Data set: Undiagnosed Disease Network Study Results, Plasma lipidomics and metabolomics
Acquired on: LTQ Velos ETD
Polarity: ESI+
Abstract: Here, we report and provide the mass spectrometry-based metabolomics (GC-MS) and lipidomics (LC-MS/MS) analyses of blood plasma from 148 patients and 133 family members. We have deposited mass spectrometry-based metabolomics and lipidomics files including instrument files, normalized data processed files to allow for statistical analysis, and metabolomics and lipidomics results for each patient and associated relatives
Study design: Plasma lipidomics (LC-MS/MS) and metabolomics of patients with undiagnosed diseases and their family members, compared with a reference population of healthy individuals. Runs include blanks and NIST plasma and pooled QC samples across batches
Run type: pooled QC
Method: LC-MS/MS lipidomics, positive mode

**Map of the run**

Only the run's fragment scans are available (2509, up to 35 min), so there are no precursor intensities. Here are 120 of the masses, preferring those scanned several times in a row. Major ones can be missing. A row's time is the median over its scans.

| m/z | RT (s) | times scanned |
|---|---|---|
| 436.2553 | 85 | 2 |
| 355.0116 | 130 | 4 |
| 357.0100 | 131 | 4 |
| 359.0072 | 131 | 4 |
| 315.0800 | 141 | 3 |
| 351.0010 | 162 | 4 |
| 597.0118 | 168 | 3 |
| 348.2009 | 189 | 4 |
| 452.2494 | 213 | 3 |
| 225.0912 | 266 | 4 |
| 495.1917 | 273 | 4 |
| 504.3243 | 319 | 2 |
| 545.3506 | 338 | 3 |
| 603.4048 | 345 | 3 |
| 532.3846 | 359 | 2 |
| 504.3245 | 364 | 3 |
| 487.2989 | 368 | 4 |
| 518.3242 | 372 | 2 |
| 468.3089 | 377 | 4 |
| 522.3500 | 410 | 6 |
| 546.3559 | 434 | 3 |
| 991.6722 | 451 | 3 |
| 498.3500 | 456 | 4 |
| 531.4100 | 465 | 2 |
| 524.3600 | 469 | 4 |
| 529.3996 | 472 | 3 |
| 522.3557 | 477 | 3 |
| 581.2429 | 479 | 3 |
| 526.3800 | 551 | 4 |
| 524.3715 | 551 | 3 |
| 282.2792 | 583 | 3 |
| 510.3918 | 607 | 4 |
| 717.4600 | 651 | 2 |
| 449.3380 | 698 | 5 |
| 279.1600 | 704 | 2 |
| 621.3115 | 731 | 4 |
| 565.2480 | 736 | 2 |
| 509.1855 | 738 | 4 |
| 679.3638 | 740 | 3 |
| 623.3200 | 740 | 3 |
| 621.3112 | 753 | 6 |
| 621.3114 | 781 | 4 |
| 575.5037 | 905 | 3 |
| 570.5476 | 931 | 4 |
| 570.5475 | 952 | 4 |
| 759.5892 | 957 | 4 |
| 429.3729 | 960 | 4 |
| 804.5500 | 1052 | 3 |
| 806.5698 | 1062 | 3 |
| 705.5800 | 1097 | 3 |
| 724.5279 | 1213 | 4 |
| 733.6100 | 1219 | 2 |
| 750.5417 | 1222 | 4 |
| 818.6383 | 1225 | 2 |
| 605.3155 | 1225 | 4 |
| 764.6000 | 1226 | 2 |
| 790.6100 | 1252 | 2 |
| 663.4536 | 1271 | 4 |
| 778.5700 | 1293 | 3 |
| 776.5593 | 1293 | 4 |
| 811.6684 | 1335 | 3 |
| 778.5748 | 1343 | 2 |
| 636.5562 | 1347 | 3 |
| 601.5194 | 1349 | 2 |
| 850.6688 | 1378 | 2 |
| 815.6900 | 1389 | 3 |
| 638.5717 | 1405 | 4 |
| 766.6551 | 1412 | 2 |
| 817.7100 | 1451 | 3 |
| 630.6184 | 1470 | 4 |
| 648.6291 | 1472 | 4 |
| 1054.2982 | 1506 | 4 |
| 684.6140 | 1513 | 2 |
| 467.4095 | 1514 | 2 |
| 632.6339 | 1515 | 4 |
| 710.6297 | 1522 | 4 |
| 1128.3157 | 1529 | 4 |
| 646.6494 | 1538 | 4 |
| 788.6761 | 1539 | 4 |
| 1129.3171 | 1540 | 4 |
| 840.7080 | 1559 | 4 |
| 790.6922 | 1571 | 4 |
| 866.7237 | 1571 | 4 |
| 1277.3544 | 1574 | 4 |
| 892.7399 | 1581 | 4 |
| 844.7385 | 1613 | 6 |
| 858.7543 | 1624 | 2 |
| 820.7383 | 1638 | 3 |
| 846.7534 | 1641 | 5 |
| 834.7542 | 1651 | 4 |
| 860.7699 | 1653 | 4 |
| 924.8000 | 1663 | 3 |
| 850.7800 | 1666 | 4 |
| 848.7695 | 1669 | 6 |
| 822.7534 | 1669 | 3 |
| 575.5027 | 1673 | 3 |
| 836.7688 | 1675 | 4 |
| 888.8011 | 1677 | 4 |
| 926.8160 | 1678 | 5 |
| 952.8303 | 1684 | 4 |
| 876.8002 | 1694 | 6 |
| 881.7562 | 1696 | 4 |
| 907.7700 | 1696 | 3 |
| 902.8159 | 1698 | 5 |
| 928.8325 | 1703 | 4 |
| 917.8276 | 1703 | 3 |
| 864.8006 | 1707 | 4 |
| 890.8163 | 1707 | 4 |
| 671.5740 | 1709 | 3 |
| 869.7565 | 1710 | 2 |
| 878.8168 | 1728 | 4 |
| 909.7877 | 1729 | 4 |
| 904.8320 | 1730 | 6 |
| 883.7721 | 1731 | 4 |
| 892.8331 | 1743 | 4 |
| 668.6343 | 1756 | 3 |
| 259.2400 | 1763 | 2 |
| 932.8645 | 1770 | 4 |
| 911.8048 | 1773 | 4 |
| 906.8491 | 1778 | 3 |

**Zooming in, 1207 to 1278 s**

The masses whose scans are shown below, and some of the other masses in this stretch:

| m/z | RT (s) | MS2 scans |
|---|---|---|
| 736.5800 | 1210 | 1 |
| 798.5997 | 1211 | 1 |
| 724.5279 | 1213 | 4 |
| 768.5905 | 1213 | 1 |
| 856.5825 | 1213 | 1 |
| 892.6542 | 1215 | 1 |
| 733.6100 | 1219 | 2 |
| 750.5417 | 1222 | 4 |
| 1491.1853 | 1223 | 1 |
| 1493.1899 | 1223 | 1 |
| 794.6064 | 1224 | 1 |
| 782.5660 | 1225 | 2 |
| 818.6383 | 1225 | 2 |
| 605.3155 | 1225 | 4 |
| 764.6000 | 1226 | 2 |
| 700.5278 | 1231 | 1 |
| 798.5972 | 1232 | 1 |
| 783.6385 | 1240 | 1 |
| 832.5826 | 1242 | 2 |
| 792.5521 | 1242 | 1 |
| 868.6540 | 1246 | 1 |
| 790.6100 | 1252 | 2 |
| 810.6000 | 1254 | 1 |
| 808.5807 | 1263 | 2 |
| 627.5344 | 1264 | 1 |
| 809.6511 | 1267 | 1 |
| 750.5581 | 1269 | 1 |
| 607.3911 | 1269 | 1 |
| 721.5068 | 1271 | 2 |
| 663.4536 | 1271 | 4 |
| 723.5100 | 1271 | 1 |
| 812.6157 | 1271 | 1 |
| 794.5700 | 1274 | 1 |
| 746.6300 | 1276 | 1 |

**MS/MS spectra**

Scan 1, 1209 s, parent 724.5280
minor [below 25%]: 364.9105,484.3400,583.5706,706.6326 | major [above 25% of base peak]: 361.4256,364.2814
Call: Ion formula probably C41H75NO7P+. A better scan would help confirm this.

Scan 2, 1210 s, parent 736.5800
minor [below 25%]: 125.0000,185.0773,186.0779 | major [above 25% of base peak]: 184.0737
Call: A weak lead: PC O-32:0;O, C40H82NO8P, [M+H]+. (p = 0.83).
Annotated peaks:
- 184.0737 C5H15NO4P+

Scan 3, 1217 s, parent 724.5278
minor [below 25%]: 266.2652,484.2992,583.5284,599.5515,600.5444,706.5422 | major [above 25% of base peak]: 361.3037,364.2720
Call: Ion formula probably C41H75NO7P+. A better scan would help confirm this.

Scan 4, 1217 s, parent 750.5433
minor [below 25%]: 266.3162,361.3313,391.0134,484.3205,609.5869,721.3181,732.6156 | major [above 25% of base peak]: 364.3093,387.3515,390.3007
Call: Composition C43H77NO7P+; not identified further. A better scan would help confirm this. (p = 0.94).
Annotated peaks:
- 390.3007 C24H40NO3+
- 387.3515 C26H45NO+•
- 361.3313 C21H45O4+

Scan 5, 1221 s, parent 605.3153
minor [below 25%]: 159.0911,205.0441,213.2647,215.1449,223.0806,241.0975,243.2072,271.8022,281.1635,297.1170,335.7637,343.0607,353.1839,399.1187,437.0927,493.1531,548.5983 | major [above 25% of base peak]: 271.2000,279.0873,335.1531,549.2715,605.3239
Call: Composition C33H51O6P2+; not identified further. A better scan would help confirm this.

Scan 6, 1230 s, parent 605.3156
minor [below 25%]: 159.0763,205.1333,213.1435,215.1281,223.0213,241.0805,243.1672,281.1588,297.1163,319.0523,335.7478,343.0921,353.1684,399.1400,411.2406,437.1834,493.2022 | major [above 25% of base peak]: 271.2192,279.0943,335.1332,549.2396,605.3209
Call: Likely Bis (2,4-di-tert-butylphenyl) pentaerythritol diphosphite, CC(C)(C)c1ccc(OP2OCC3(CO2)COP(Oc2ccc(C(C)(C)C)cc2C(C)(C)C)OC3)c(C(C)(C)C)c1 (C33H50O6P2, [M+H]+). A better scan would help confirm this. (p = 0.73).
Candidates for C33H50O6P2 [M+H]+, with the chance of each:
- 0.73 Bis (2,4-di-tert-butylphenyl) pentaerythritol diphosphite, CC(C)(C)c1ccc(OP2OCC3(CO2)COP(Oc2ccc(C(C)(C)C)cc2C(C)(C)C)OC3)c(C(C)(C)C)c1
- 0.27 none of these

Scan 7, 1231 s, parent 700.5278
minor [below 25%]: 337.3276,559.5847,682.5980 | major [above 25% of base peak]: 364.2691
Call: Ion formula probably C39H75NO7P+.

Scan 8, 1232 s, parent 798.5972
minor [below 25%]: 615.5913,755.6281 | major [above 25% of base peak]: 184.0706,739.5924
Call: Ion formula probably C45H85NO8P+. A better scan would help confirm this.

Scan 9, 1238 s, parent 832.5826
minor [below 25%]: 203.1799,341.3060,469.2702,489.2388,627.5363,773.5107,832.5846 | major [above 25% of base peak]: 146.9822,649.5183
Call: A weak lead: PC 38:4, C46H84NO8P, [M+Na]+. (p = 0.50).
Annotated peaks:
- 832.5846 C46H84NNaO8P+ (precursor)
- 773.5107 C43H75NaO8P+ (loss of C3H9N)
- 627.5363 C41H71O4+
- 341.3060 C21H41O3+
- 146.9822 C2H5NaO4P+

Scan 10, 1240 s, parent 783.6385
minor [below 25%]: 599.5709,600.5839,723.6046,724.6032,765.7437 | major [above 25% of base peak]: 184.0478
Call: Ion formula probably C45H88N2O6P+. A better scan would help confirm this.

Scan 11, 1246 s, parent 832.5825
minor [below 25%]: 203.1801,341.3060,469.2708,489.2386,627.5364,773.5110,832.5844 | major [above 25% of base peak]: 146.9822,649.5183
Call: A weak lead: PC 38:4, C46H84NO8P, [M+Na]+. (p = 0.50).
Annotated peaks:
- 832.5844 C46H84NNaO8P+ (precursor)
- 773.5110 C43H75NaO8P+ (loss of C3H9N)
- 627.5364 C41H71O4+
- 489.2386 C25H39NaO6P+
- 341.3060 C21H41O3+
- 146.9822 C2H5NaO4P+

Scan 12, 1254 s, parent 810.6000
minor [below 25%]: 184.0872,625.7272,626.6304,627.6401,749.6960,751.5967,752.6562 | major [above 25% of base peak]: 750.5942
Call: Composition C46H85NO8P+; not identified further. (p = 0.92).
Annotated peaks:
- 750.5942 C45H83O6P+•

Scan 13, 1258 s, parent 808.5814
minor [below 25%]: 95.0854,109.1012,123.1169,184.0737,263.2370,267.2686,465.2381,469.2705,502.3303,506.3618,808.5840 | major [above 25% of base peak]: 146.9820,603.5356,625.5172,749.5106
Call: Ion C44H84NNaO8P+, likely [M+Na]+ of C44H84NO8P; structure open. (p = 0.70). Class: Glycerophospholipids.
Annotated peaks:
- 808.5840 C44H84NNaO8P+ (precursor)
- 749.5106 C41H75NaO8P+ (loss of C3H9N)
- 465.2381 C23H39NaO6P+
- 146.9820 C2H5NaO4P+

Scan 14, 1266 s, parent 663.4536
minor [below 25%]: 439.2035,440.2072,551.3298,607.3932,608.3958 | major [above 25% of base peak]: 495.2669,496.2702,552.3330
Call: Likely Tris(2,4-di-tert-butylphenyl)phosphate, CC(C)(C)c1ccc(OP(=O)(Oc2ccc(C(C)(C)C)cc2C(C)(C)C)Oc2ccc(C(C)(C)C)cc2C(C)(C)C)c(C(C)(C)C)c1 (C42H63O4P, [M+H]+).

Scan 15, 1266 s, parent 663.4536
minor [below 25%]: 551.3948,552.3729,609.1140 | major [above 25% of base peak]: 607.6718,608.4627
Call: Composition C42H64O4P+; not identified further. A better scan would help confirm this. Some main peaks are unassigned, so the spectrum may be mixed.

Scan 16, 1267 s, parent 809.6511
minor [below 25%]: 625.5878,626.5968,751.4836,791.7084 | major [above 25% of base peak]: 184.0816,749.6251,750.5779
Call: A weak lead: SM 42:4;O2, C47H89N2O6P, [M+H]+. A better scan would help confirm this. (p = 0.67).
Annotated peaks:
- 750.5779 C44H81NO6P+ (loss of C3H9N)
- 749.6251 C46H86O5P+ (loss of CH4N2O)

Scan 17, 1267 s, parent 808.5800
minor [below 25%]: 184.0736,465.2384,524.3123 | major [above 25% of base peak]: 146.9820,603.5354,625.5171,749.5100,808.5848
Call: Ion formula probably C44H84NNaO8P+. (p = 0.64). Class: Glycerophospholipids.
Annotated peaks:
- 808.5848 C44H84NNaO8P+ (precursor)
- 749.5100 C41H75NaO8P+ (loss of C3H9N)
- 146.9820 C2H5NaO4P+

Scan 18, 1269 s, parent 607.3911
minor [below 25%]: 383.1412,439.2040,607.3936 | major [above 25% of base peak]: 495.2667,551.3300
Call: Ion C38H56O4P+, likely [M+H]+ of C38H55O4P; structure open. (p = 0.88).
Candidates for C38H55O4P [M+H]+, with the chance of each:
- 0.16 CC(C)(C)c1ccc(OP(=O)(Oc2ccc(C(C)(C)C)cc2C(C)(C)C)Oc2ccc(C(C)(C)C)cc2C(C)(C)C)cc1 (in silico)
- 0.04 (2-tert-butylphenyl) bis(2,4-ditert-butylphenyl) phosphate, CC(C)(C)c1ccc(OP(=O)(Oc2ccccc2C(C)(C)C)Oc2ccc(C(C)(C)C)cc2C(C)(C)C)c(C(C)(C)C)c1
- 0.80 none of these
Annotated peaks:
- 607.3936 C38H56O4P+ (precursor)
- 551.3300 C34H48O4P+ (loss of C4H8)
- 495.2667 C30H40O4P+
- 439.2040 C26H32O4P+

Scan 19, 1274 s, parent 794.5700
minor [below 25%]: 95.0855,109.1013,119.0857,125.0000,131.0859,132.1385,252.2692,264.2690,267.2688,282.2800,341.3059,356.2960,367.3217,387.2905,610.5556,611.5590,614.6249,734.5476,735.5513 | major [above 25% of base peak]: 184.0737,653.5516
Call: Composition C45H81NO8P+; not identified further. (p = 0.99).
Annotated peaks:
- 653.5516 C43H73O4+
- 611.5590 C38H75O5+
- 264.2690 C18H34N+
- 184.0737 C5H15NO4P+

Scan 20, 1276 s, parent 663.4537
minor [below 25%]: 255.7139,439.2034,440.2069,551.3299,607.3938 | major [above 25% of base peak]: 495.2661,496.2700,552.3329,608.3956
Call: Likely Tris(2,4-di-tert-butylphenyl)phosphate, CC(C)(C)c1ccc(OP(=O)(Oc2ccc(C(C)(C)C)cc2C(C)(C)C)Oc2ccc(C(C)(C)C)cc2C(C)(C)C)c(C(C)(C)C)c1 (C42H63O4P, [M+H]+).

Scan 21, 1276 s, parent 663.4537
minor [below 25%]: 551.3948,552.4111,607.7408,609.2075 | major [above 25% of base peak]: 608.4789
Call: Composition C42H64O4P+; not identified further. A better scan would help confirm this.

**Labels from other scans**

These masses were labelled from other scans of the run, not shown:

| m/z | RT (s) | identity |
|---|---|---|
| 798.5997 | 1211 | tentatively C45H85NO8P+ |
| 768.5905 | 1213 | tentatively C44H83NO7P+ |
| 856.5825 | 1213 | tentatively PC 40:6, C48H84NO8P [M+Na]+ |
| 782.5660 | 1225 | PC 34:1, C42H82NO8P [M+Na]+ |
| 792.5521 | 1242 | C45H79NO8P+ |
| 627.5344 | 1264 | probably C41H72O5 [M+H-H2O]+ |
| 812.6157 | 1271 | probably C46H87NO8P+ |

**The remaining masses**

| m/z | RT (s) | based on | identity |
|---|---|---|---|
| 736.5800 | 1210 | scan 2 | tentatively PC O-32:0;O, C40H82NO8P [M+H]+ |
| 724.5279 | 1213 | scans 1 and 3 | tentatively C41H75NO7P+ |
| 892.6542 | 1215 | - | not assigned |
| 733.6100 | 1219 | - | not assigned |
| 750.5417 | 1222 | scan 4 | probably C43H77NO7P+ |
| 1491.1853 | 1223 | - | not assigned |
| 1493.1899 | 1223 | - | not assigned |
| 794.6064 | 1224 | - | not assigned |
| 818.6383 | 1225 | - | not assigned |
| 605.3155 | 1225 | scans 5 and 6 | likely Bis (2,4-di-tert-butylphenyl) pentaerythritol diphosphite, C33H50O6P2 [M+H]+, usually a lab contaminant |
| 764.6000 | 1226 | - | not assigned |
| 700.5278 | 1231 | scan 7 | tentatively C39H75NO7P+ |
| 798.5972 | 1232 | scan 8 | tentatively C45H85NO8P+ |
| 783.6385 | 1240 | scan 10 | tentatively C45H88N2O6P+ |
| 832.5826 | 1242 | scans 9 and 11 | tentatively PC 38:4, C46H84NO8P [M+Na]+ |
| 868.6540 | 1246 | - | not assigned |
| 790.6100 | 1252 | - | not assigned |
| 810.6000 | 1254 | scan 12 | C46H85NO8P+ |
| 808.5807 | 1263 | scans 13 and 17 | probably C44H84NO8P [M+Na]+ |
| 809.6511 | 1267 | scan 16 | tentatively SM 42:4;O2, C47H89N2O6P [M+H]+ |
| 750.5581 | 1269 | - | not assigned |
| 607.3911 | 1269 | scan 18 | probably C38H55O4P [M+H]+ |
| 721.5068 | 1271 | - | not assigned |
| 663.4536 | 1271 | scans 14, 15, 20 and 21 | likely Tris(2,4-di-tert-butylphenyl)phosphate, C42H63O4P [M+H]+, usually a lab contaminant |
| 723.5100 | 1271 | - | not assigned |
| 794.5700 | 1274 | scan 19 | C45H81NO8P+ |
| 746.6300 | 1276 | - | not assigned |